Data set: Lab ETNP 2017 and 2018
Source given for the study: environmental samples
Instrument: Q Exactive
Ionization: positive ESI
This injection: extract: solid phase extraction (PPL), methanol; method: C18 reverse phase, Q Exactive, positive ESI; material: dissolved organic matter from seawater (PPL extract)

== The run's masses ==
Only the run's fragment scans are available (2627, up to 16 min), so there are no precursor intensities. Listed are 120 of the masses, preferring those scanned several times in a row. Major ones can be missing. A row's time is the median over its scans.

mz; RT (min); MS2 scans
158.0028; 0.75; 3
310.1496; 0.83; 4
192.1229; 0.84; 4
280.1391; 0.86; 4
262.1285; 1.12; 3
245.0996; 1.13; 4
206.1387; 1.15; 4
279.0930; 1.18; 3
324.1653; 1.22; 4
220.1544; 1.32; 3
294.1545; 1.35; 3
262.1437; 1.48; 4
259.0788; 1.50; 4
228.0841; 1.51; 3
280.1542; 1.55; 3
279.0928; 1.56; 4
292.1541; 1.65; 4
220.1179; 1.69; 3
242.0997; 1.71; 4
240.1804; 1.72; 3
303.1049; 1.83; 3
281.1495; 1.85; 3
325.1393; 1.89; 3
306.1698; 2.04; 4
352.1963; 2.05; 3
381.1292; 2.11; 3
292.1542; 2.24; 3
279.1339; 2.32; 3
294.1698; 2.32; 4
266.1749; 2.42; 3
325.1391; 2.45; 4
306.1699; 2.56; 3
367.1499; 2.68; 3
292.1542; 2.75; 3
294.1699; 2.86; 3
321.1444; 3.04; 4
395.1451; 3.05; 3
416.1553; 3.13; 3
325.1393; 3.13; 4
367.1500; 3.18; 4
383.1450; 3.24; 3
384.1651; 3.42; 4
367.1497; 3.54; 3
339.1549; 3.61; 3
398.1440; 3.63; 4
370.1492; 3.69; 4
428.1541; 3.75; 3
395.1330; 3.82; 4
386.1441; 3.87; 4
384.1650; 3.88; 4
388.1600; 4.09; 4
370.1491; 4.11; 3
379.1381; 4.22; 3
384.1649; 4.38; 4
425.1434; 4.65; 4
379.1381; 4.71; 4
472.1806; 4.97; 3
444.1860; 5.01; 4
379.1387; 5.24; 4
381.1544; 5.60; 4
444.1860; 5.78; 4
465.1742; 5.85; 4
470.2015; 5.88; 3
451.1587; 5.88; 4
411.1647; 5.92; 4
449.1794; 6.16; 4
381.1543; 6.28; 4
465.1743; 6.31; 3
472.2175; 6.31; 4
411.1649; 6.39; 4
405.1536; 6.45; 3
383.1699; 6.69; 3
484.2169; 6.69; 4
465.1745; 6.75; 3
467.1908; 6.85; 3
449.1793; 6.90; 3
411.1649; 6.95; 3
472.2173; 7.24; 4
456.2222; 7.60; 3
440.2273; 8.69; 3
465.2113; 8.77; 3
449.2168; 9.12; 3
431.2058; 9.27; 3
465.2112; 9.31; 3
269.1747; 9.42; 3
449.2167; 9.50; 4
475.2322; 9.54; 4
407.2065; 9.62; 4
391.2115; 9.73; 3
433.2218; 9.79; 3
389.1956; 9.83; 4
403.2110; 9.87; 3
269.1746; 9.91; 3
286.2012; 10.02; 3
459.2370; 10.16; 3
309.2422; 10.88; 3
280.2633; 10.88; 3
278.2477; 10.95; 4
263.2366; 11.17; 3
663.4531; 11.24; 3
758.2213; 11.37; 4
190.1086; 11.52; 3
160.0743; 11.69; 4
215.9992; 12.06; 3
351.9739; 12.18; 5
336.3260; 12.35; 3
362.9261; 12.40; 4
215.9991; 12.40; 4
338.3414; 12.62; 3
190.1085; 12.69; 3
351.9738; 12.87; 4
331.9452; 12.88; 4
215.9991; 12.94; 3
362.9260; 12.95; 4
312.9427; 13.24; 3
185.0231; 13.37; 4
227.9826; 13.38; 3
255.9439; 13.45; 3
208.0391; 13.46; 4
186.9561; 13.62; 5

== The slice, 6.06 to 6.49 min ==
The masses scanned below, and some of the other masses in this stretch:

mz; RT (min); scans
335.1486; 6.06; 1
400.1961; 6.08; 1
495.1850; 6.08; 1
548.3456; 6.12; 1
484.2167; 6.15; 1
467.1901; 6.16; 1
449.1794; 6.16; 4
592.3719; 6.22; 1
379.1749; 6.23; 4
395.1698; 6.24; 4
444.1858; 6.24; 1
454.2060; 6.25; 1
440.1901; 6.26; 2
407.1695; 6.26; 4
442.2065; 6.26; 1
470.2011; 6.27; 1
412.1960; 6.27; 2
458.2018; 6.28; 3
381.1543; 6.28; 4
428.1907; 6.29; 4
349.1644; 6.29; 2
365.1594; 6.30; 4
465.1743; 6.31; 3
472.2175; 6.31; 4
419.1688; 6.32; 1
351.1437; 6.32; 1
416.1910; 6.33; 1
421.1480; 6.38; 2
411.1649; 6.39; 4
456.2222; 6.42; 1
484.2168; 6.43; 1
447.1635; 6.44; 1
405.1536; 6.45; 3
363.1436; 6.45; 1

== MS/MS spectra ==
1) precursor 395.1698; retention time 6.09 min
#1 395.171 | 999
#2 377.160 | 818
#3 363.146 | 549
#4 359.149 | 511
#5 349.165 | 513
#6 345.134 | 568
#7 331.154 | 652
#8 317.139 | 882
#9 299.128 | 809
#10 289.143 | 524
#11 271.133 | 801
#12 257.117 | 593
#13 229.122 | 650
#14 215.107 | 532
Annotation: Ion formula C20H27O8+; adduct and structure open. Confidence 1.00.
Fragment ions: 215.107: C14H15O2+; 229.122: C15H17O2+; 257.117: C16H17O3+; 271.133: C17H19O3+; 289.143: C17H21O4+; 299.128: C18H19O4+; 317.139: C18H21O5+ loss of C2H6O3; 331.154: C19H23O5+ loss of CH2O2 + H2O; 345.134: C19H21O6+; 349.165: C19H25O6+ loss of CH2O2; 359.149: C20H23O6+ loss of 2 H2O; 377.160: C20H25O7+ loss of H2O; 395.171: precursor

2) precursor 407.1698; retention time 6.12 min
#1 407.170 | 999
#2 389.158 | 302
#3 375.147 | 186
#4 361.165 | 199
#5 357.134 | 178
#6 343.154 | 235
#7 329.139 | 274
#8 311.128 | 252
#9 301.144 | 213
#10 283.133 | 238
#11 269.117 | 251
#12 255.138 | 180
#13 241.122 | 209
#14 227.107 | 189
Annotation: Ion C21H27O8+, likely [M+H]+ of C21H26O8; structure open. Confidence 0.94.
Fragment ions: 227.107: C15H15O2+; 241.122: C16H17O2+; 255.138: C17H19O2+; 269.117: C17H17O3+; 283.133: C18H19O3+; 301.144: C18H21O4+; 311.128: C19H19O4+; 329.139: C19H21O5+ loss of C2H6O3; 343.154: C20H23O5+ loss of CH2O2 + H2O; 357.134: C20H21O6+; 361.165: C20H25O6+ loss of CH2O2; 407.170: precursor

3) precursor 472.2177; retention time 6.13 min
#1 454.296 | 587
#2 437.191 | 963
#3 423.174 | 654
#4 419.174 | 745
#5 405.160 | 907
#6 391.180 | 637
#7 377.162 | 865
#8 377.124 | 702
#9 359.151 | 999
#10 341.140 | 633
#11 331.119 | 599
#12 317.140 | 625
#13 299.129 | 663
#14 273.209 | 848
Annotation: Ion formula C22H34NO10+; adduct and structure open.

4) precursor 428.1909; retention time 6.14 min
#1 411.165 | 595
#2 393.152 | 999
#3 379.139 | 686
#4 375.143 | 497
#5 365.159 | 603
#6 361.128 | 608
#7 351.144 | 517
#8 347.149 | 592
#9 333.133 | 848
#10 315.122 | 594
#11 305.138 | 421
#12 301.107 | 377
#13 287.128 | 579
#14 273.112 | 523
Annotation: Ion C20H30NO9+, likely [M+NH4]+ of C20H26O9; structure open. Confidence 0.95.
Fragment ions: 287.128: C17H19O4+; 301.107: C17H17O5+; 305.138: C17H21O5+; 315.122: C18H19O5+; 333.133: C18H21O6+; 347.149: C19H23O6+; 351.144: C18H23O7+ loss of C2H7NO2; 361.128: C19H21O7+; 365.159: C19H25O7+ loss of CH5NO2; 375.143: C20H23O7+ loss of 2 H2O + NH3; 379.139: C19H23O8+; 411.165: C20H27O9+ loss of NH3

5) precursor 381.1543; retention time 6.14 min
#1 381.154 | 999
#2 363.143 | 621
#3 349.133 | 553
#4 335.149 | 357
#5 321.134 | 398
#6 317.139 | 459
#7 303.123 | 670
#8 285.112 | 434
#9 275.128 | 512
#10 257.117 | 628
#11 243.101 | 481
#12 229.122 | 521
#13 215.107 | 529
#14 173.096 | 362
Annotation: Ion formula C19H25O8+; adduct and structure open. Confidence 1.00.
Fragment ions: 173.096: C12H13O+; 215.107: C14H15O2+; 229.122: C15H17O2+; 243.101: C15H15O3+; 257.117: C16H17O3+; 275.128: C16H19O4+; 285.112: C17H17O4+; 303.123: C17H19O5+ loss of C2H6O3; 317.139: C18H21O5+ loss of CH2O2 + H2O; 321.134: C17H21O6+ loss of C2H4O2; 335.149: C18H23O6+ loss of CH2O2; 363.143: C19H23O7+ loss of H2O; 381.154: precursor

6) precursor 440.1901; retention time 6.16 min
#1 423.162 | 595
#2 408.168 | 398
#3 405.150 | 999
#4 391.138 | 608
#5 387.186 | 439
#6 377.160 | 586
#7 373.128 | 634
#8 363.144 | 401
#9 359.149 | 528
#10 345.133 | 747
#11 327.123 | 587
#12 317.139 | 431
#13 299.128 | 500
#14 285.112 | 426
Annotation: Ion C21H30NO9+, likely [M+NH4]+ of C21H26O9; structure open. Confidence 0.99.
Fragment ions: 299.128: C18H19O4+; 317.139: C18H21O5+; 327.123: C19H19O5+; 345.133: C19H21O6+; 359.149: C20H23O6+; 363.144: C19H23O7+ loss of C2H7NO2; 373.128: C20H21O7+; 377.160: C20H25O7+ loss of CH5NO2; 391.138: C20H23O8+

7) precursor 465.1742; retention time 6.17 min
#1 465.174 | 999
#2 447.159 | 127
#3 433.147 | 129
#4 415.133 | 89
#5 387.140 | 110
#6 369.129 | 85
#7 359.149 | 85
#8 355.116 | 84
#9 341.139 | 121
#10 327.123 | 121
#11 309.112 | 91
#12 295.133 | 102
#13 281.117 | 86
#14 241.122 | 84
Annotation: Best ion formula, uncertain: C23H29O10+. A better scan would help confirm this. Confidence 0.80.
Fragment ions: 241.122: C16H17O2+; 281.117: C18H17O3+; 295.133: C19H19O3+; 327.123: C19H19O5+; 341.139: C20H21O5+; 359.149: C20H23O6+; 465.174: precursor

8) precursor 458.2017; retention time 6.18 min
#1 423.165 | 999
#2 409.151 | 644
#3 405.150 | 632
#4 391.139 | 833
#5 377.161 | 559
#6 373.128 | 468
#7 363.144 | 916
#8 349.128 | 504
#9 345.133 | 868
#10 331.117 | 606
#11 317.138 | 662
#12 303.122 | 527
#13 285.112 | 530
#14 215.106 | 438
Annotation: Ion C21H32NO10+, likely [M+NH4]+ of C21H28O10; structure open. Confidence 0.98.
Fragment ions: 215.106: C14H15O2+; 317.138: C18H21O5+; 331.117: C18H19O6+; 345.133: C19H21O6+; 349.128: C18H21O7+; 363.144: C19H23O7+; 373.128: C20H21O7+; 391.139: C20H23O8+; 409.151: C20H25O9+; 423.165: C21H27O9+ loss of H2O + NH3

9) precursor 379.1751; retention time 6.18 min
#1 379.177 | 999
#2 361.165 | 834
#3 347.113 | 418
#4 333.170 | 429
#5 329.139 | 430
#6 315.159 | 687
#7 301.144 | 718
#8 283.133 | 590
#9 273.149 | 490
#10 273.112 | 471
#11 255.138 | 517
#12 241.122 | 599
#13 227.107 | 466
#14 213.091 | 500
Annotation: Ion C20H27O7+, likely [M+H]+ of C20H26O7; structure open. Confidence 0.98.
Fragment ions: 213.091: C14H13O2+; 227.107: C15H15O2+; 241.122: C16H17O2+; 255.138: C17H19O2+; 273.112: C16H17O4+; 273.149: C17H21O3+; 283.133: C18H19O3+; 301.144: C18H21O4+ loss of C2H6O3; 315.159: C19H23O4+ loss of CH2O2 + H2O; 329.139: C19H21O5+; 333.170: C19H25O5+ loss of CH2O2; 361.165: C20H25O6+ loss of H2O; 379.177: precursor

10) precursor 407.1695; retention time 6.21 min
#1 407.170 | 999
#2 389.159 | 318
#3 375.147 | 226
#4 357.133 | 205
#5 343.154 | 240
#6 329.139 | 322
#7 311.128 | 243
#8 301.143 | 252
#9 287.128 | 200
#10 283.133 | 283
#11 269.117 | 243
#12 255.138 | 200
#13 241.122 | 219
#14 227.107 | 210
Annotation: Ion formula C21H27O8+; adduct and structure open. Confidence 1.00.
Fragment ions: 227.107: C15H15O2+; 241.122: C16H17O2+; 255.138: C17H19O2+; 269.117: C17H17O3+; 283.133: C18H19O3+; 287.128: C17H19O4+; 301.143: C18H21O4+; 311.128: C19H19O4+; 329.139: C19H21O5+ loss of C2H6O3; 343.154: C20H23O5+ loss of CH2O2 + H2O; 357.133: C20H21O6+; 389.159: C21H25O7+ loss of H2O; 407.170: precursor

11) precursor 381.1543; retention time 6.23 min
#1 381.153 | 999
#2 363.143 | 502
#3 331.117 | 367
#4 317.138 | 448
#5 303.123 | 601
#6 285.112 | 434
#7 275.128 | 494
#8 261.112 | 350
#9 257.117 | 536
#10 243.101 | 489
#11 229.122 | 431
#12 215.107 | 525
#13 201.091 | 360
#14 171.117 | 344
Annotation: Ion formula C19H25O8+; adduct and structure open. Confidence 1.00.
Fragment ions: 171.117: C13H15+; 201.091: C13H13O2+; 215.107: C14H15O2+; 229.122: C15H17O2+; 243.101: C15H15O3+; 257.117: C16H17O3+; 261.112: C15H17O4+; 275.128: C16H19O4+; 285.112: C17H17O4+; 303.123: C17H19O5+ loss of C2H6O3; 317.138: C18H21O5+ loss of CH2O2 + H2O; 331.117: C18H19O6+; 363.143: C19H23O7+ loss of H2O; 381.153: precursor

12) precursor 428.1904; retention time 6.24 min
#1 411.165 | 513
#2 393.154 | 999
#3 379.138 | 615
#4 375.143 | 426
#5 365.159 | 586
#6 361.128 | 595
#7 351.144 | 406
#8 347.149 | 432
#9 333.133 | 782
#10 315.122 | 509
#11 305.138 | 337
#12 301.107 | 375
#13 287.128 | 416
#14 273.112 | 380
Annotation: Ion formula C20H30NO9+; adduct and structure open. Confidence 1.00.
Fragment ions: 287.128: C17H19O4+; 301.107: C17H17O5+; 305.138: C17H21O5+; 315.122: C18H19O5+; 333.133: C18H21O6+; 347.149: C19H23O6+; 351.144: C18H23O7+ loss of C2H7NO2; 361.128: C19H21O7+; 365.159: C19H25O7+ loss of CH5NO2; 375.143: C20H23O7+ loss of 2 H2O + NH3; 379.138: C19H23O8+; 393.154: C20H25O8+ loss of H2O + NH3; 411.165: C20H27O9+ loss of NH3

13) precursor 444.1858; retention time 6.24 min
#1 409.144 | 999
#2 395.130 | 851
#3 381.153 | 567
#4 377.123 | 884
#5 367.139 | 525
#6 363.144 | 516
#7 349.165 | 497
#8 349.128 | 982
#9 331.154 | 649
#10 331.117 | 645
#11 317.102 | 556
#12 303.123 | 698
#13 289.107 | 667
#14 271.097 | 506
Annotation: Ion C20H30NO10+, likely [M+NH4]+ of C20H26O10; structure open. Confidence 0.95.
Fragment ions: 303.123: C17H19O5+; 317.102: C17H17O6+; 331.117: C18H19O6+; 331.154: C19H23O5+; 349.128: C18H21O7+; 349.165: C19H25O6+ loss of CH5NO4; 363.144: C19H23O7+; 367.139: C18H23O8+ loss of C2H7NO2; 377.123: C19H21O8+

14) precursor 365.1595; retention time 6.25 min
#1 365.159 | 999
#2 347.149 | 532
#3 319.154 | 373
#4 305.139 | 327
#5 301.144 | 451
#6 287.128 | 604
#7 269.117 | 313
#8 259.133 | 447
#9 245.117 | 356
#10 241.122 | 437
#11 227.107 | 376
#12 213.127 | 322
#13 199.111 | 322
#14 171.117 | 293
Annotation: Ion formula C19H25O7+; adduct and structure open. Confidence 1.00.
Fragment ions: 171.117: C13H15+; 199.111: C14H15O+; 213.127: C15H17O+; 227.107: C15H15O2+; 241.122: C16H17O2+; 245.117: C15H17O3+; 259.133: C16H19O3+; 269.117: C17H17O3+; 287.128: C17H19O4+ loss of C2H6O3; 301.144: C18H21O4+ loss of CH2O2 + H2O; 305.139: C17H21O5+ loss of C2H4O2; 319.154: C18H23O5+ loss of CH2O2; 347.149: C19H23O6+ loss of H2O; 365.159: precursor

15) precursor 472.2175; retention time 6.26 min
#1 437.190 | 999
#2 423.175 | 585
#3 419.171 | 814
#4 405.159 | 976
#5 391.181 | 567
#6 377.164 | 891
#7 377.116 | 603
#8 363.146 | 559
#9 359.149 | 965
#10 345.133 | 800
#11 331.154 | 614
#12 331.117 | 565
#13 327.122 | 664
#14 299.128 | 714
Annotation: Ion C22H34NO10+, likely [M+NH4]+ of C22H30O10; structure open. Much of the strong signal is not assigned to this ion.

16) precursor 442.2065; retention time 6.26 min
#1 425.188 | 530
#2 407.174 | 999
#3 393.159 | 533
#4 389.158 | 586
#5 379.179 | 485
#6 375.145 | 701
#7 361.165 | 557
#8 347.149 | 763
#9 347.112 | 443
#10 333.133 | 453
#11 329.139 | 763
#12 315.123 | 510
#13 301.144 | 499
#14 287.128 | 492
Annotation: Ion C21H32NO9+, likely [M+NH4]+ of C21H28O9; structure open. Confidence 0.96.
Fragment ions: 301.144: C18H21O4+; 315.123: C18H19O5+; 329.139: C19H21O5+; 333.133: C18H21O6+; 347.112: C18H19O7+; 347.149: C19H23O6+; 361.165: C20H25O6+

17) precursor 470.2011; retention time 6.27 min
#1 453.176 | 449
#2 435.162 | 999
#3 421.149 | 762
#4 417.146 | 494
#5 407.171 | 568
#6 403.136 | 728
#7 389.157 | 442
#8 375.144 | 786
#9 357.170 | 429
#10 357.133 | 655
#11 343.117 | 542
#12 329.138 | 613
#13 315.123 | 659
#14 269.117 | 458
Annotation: Ion formula C22H32NO10+; adduct and structure open. Confidence 1.00.
Fragment ions: 329.138: C19H21O5+; 343.117: C19H19O6+; 357.133: C20H21O6+; 357.170: C21H25O5+; 375.144: C20H23O7+; 407.171: C21H27O8+ loss of CH5NO2; 421.149: C21H25O9+; 453.176: C22H29O10+ loss of NH3

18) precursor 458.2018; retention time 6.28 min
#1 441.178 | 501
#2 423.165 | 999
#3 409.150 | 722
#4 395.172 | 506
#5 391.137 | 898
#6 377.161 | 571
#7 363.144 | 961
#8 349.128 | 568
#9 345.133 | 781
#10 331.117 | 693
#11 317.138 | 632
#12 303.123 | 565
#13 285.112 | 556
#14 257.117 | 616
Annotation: Ion C21H32NO10+, likely [M+NH4]+ of C21H28O10; structure open. Confidence 0.97.
Fragment ions: 317.138: C18H21O5+; 331.117: C18H19O6+; 345.133: C19H21O6+; 349.128: C18H21O7+; 363.144: C19H23O7+; 409.150: C20H25O9+; 423.165: C21H27O9+ loss of H2O + NH3

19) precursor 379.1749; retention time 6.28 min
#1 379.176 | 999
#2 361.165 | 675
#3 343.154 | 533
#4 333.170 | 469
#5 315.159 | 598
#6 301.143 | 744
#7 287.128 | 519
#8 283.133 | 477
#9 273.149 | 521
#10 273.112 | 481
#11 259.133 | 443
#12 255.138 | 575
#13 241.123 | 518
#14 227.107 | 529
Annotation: Ion formula C20H27O7+; adduct and structure open. Confidence 1.00.
Fragment ions: 227.107: C15H15O2+; 241.123: C16H17O2+; 255.138: C17H19O2+; 259.133: C16H19O3+; 273.112: C16H17O4+; 273.149: C17H21O3+; 283.133: C18H19O3+; 287.128: C17H19O4+ loss of C3H8O3; 301.143: C18H21O4+ loss of C2H6O3; 315.159: C19H23O4+ loss of CH2O2 + H2O; 333.170: C19H25O5+ loss of CH2O2; 343.154: C20H23O5+ loss of 2 H2O; 361.165: C20H25O6+ loss of H2O; 379.176: precursor

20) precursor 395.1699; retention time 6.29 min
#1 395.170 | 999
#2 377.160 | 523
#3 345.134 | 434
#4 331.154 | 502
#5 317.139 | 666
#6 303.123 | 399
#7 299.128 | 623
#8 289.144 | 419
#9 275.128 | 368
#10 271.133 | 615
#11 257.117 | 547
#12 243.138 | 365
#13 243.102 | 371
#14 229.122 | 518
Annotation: Ion formula C20H27O8+; adduct and structure open. Confidence 1.00.
Fragment ions: 229.122: C15H17O2+; 243.102: C15H15O3+; 243.138: C16H19O2+; 257.117: C16H17O3+; 271.133: C17H19O3+; 275.128: C16H19O4+; 289.144: C17H21O4+; 299.128: C18H19O4+; 303.123: C17H19O5+ loss of C3H8O3; 317.139: C18H21O5+ loss of C2H6O3; 331.154: C19H23O5+ loss of CH2O2 + H2O; 345.134: C19H21O6+; 377.160: C20H25O7+ loss of H2O; 395.170: precursor

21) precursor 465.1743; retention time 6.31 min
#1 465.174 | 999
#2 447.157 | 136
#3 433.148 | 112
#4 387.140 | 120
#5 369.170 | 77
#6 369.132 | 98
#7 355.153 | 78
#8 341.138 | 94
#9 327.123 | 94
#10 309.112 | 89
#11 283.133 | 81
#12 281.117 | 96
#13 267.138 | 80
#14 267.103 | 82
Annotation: Best ion formula, uncertain: C23H29O10+. A better scan would help confirm this. Confidence 0.86.
Fragment ions: 267.138: C18H19O2+; 281.117: C18H17O3+; 283.133: C18H19O3+; 327.123: C19H19O5+; 341.138: C20H21O5+; 355.153: C21H23O5+; 369.170: C22H25O5+ loss of CH4O5; 433.148: C22H25O9+ loss of CH4O; 465.174: precursor

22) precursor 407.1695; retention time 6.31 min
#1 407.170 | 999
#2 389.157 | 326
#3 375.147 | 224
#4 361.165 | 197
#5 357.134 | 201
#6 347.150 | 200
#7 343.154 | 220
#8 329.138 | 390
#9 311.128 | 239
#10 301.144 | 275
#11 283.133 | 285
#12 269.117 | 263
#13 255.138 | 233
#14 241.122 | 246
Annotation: Ion C21H27O8+, likely [M+H]+ of C21H26O8; structure open. Confidence 0.94.
Fragment ions: 241.122: C16H17O2+; 255.138: C17H19O2+; 269.117: C17H17O3+; 283.133: C18H19O3+; 301.144: C18H21O4+; 311.128: C19H19O4+; 329.138: C19H21O5+ loss of C2H6O3; 343.154: C20H23O5+ loss of CH2O2 + H2O; 347.150: C19H23O6+ loss of C2H4O2; 357.134: C20H21O6+; 361.165: C20H25O6+ loss of CH2O2; 407.170: precursor

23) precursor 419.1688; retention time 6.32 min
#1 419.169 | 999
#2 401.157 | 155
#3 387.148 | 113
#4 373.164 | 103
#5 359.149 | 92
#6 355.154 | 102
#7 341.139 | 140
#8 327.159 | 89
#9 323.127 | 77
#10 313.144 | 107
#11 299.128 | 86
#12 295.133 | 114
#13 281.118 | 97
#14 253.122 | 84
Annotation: Ion formula C22H27O8+; adduct and structure open. A better scan would help confirm this. Confidence 0.94.
Fragment ions: 253.122: C17H17O2+; 281.118: C18H17O3+; 295.133: C19H19O3+; 299.128: C18H19O4+; 313.144: C19H21O4+; 323.127: C20H19O4+; 327.159: C20H23O4+ loss of C2H4O4; 341.139: C20H21O5+ loss of C2H6O3; 355.154: C21H23O5+ loss of CH2O2 + H2O; 359.149: C20H23O6+ loss of C2H4O2; 373.164: C21H25O6+ loss of CH2O2; 419.169: precursor

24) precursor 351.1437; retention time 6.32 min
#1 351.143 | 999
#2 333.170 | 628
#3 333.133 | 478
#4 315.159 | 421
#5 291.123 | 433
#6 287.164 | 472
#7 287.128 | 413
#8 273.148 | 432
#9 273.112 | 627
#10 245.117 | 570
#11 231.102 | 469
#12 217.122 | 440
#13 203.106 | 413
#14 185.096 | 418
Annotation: Ion C18H23O7+, likely [M+H]+ of C18H22O7; structure open. Confidence 0.89.
Fragment ions: 185.096: C13H13O+; 203.106: C13H15O2+; 217.122: C14H17O2+; 231.102: C14H15O3+; 245.117: C15H17O3+; 273.112: C16H17O4+ loss of C2H6O3; 273.148: C17H21O3+ loss of CH2O4; 287.128: C17H19O4+ loss of CH2O2 + H2O; 291.123: C16H19O5+ loss of C2H4O2; 333.133: C18H21O6+ loss of H2O; 351.143: precursor

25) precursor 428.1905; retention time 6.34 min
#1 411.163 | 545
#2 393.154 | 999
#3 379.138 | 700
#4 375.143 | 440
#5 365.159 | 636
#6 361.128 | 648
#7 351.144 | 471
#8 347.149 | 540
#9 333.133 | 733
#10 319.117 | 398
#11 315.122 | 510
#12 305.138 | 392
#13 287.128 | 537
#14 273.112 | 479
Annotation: Ion C20H30NO9+, likely [M+NH4]+ of C20H26O9; structure open. Confidence 0.96.
Fragment ions: 287.128: C17H19O4+; 305.138: C17H21O5+; 315.122: C18H19O5+; 319.117: C17H19O6+; 333.133: C18H21O6+; 347.149: C19H23O6+; 351.144: C18H23O7+ loss of C2H7NO2; 361.128: C19H21O7+; 365.159: C19H25O7+ loss of CH5NO2; 375.143: C20H23O7+ loss of 2 H2O + NH3; 379.138: C19H23O8+; 393.154: C20H25O8+ loss of H2O + NH3

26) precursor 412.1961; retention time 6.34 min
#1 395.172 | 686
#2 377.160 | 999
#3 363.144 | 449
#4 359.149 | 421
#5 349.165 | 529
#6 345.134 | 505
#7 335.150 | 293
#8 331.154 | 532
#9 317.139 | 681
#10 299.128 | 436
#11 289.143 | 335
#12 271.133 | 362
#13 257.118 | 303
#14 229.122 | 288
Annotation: Ion C20H30NO8+, likely [M+NH4]+ of C20H26O8; structure open. Confidence 0.97.
Fragment ions: 229.122: C15H17O2+; 271.133: C17H19O3+; 289.143: C17H21O4+; 299.128: C18H19O4+; 317.139: C18H21O5+; 331.154: C19H23O5+; 335.150: C18H23O6+ loss of C2H7NO2; 345.134: C19H21O6+; 349.165: C19H25O6+ loss of CH5NO2; 359.149: C20H23O6+ loss of 2 H2O + NH3; 363.144: C19H23O7+; 377.160: C20H25O7+ loss of H2O + NH3

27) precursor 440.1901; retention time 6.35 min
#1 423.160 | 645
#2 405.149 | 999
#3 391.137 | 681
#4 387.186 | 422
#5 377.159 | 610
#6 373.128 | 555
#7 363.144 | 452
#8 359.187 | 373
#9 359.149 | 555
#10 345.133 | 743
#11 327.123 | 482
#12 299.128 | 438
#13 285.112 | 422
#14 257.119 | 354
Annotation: Ion C21H30NO9+, likely [M+NH4]+ of C21H26O9; structure open. Confidence 0.97.
Fragment ions: 299.128: C18H19O4+; 327.123: C19H19O5+; 345.133: C19H21O6+; 359.149: C20H23O6+; 363.144: C19H23O7+ loss of C2H7NO2; 373.128: C20H21O7+; 377.159: C20H25O7+ loss of CH5NO2

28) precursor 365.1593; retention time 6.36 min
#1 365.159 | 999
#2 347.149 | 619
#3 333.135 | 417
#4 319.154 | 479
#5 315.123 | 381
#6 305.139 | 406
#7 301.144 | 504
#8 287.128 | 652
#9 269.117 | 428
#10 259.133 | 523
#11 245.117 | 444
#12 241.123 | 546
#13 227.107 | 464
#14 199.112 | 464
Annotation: Ion formula C19H25O7+; adduct and structure open. Confidence 1.00.
Fragment ions: 199.112: C14H15O+; 227.107: C15H15O2+; 241.123: C16H17O2+; 245.117: C15H17O3+; 259.133: C16H19O3+; 269.117: C17H17O3+; 287.128: C17H19O4+ loss of C2H6O3; 301.144: C18H21O4+ loss of CH2O2 + H2O; 305.139: C17H21O5+ loss of C2H4O2; 315.123: C18H19O5+; 319.154: C18H23O5+ loss of CH2O2; 347.149: C19H23O6+ loss of H2O; 365.159: precursor

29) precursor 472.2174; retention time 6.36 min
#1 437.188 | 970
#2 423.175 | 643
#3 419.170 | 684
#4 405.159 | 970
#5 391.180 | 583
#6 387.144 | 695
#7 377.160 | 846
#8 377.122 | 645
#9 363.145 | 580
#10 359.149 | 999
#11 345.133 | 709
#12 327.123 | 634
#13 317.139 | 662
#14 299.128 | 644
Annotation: Ion formula C22H34NO10+; adduct and structure open.

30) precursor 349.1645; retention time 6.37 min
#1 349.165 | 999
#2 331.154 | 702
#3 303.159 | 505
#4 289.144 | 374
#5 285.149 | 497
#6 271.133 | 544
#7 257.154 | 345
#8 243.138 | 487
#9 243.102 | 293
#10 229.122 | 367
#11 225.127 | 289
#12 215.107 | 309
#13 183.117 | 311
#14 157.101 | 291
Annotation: Ion formula C19H25O6+; adduct and structure open. Confidence 1.00.
Fragment ions: 157.101: C12H13+; 183.117: C14H15+; 215.107: C14H15O2+; 225.127: C16H17O+; 229.122: C15H17O2+; 243.102: C15H15O3+; 243.138: C16H19O2+; 257.154: C17H21O2+ loss of C2H4O4; 271.133: C17H19O3+ loss of C2H6O3; 285.149: C18H21O3+ loss of CH2O2 + H2O; 289.144: C17H21O4+ loss of C2H4O2; 303.159: C18H23O4+ loss of CH2O2; 331.154: C19H23O5+ loss of H2O; 349.165: precursor

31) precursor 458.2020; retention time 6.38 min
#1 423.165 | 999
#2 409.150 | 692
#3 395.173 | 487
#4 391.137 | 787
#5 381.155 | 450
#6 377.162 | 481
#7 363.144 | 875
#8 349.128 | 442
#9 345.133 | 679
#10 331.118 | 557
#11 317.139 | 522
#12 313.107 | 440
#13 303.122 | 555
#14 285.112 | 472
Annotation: Ion C21H32NO10+, likely [M+NH4]+ of C21H28O10; structure open. Confidence 0.96.
Fragment ions: 313.107: C18H17O5+; 317.139: C18H21O5+; 331.118: C18H19O6+; 345.133: C19H21O6+; 349.128: C18H21O7+; 363.144: C19H23O7+; 381.155: C19H25O8+ loss of C2H7NO2; 409.150: C20H25O9+; 423.165: C21H27O9+ loss of H2O + NH3

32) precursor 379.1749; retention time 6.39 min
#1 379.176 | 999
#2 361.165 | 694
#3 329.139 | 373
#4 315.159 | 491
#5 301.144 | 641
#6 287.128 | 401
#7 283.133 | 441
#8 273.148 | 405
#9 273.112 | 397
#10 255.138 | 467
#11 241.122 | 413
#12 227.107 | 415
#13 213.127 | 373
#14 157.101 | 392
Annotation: Ion formula C20H27O7+; adduct and structure open. Confidence 1.00.
Fragment ions: 157.101: C12H13+; 213.127: C15H17O+; 227.107: C15H15O2+; 241.122: C16H17O2+; 255.138: C17H19O2+; 273.112: C16H17O4+; 273.148: C17H21O3+; 283.133: C18H19O3+; 287.128: C17H19O4+ loss of C3H8O3; 301.144: C18H21O4+ loss of C2H6O3; 315.159: C19H23O4+ loss of CH2O2 + H2O; 329.139: C19H21O5+; 361.165: C20H25O6+ loss of H2O; 379.176: precursor

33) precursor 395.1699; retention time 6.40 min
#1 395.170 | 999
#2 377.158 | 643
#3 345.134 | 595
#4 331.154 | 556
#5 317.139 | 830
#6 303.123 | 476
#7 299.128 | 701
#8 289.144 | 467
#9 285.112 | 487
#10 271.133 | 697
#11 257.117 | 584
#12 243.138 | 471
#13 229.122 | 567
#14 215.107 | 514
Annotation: Ion formula C20H27O8+; adduct and structure open. Confidence 1.00.
Fragment ions: 215.107: C14H15O2+; 229.122: C15H17O2+; 243.138: C16H19O2+; 257.117: C16H17O3+; 271.133: C17H19O3+; 285.112: C17H17O4+; 289.144: C17H21O4+; 299.128: C18H19O4+; 303.123: C17H19O5+ loss of C3H8O3; 317.139: C18H21O5+ loss of C2H6O3; 331.154: C19H23O5+ loss of CH2O2 + H2O; 345.134: C19H21O6+; 395.170: precursor

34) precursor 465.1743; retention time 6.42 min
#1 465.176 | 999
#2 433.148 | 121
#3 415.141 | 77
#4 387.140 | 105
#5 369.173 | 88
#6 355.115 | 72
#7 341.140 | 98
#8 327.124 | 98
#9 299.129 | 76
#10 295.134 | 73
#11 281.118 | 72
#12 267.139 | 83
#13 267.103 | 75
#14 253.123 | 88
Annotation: Ion formula C23H29O10+; adduct and structure open. A better scan would help confirm this.

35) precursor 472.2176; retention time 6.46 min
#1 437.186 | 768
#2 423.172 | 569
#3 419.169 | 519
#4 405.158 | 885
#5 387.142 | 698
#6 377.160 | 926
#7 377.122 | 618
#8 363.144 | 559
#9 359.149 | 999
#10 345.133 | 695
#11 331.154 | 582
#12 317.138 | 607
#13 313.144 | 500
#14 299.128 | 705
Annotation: Ion C22H34NO10+, likely [M+NH4]+ of C22H30O10; structure open.

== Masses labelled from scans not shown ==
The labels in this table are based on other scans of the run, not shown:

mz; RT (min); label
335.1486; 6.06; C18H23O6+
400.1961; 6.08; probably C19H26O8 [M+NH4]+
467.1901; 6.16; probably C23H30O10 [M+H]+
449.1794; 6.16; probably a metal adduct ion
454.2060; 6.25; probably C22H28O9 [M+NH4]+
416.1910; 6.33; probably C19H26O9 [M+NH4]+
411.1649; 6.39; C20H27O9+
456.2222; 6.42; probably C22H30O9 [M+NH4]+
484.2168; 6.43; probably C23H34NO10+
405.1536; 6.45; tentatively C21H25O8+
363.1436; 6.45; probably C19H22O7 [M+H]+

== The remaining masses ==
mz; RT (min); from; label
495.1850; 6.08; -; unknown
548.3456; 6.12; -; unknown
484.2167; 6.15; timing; probably [M+NH4]+ of the molecule that gives 467.1901 (C23H30O10)
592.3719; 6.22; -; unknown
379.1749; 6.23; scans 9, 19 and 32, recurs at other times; probably C20H26O7 [M+H]+ (perhaps background, or a peak's tail)
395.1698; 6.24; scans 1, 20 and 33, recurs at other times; C20H27O8+ (perhaps background, or a peak's tail)
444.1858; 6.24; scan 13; probably C20H26O10 [M+NH4]+
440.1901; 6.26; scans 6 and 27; probably C21H26O9 [M+NH4]+
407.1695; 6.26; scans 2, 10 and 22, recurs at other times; probably C21H26O8 [M+H]+ (perhaps background, or a peak's tail)
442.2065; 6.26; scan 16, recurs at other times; probably C21H28O9 [M+NH4]+ (perhaps background, or a peak's tail)
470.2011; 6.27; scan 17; C22H32NO10+
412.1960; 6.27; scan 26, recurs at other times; probably C20H26O8 [M+NH4]+ (perhaps background, or a peak's tail)
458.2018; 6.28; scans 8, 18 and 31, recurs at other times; probably C21H28O10 [M+NH4]+ (perhaps background, or a peak's tail)
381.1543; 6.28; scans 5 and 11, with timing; probably [M+H-H2O]+ of the molecule that gives 416.1910 (C19H26O9)
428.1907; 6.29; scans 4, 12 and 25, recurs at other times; probably C20H26O9 [M+NH4]+ (perhaps background, or a peak's tail)
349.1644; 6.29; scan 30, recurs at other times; C19H25O6+ (perhaps background, or a peak's tail)
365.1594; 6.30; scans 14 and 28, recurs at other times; C19H25O7+ (perhaps background, or a peak's tail)
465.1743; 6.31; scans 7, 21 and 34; tentatively C23H29O10+
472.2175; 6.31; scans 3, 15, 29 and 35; probably C22H30O10 [M+NH4]+ (the spectrum may be mixed)
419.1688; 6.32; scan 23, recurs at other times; probably C22H27O8+ (perhaps background, or a peak's tail)
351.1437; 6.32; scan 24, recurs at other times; probably C18H22O7 [M+H]+ (perhaps background, or a peak's tail)
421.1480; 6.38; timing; probably [M+Na]+ of the molecule that gives 416.1910 (C19H26O9)
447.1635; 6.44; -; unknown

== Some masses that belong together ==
- At 6.16 min, 2 masses probably come from one molecule, C23H30O10: 467.1901 [M+H]+ and 484.2167 [M+NH4]+.
- At 6.33 min, 3 masses probably come from one molecule, C19H26O9: 416.1910 [M+NH4]+, 421.1480 [M+Na]+ and 381.1543 [M+H-H2O]+.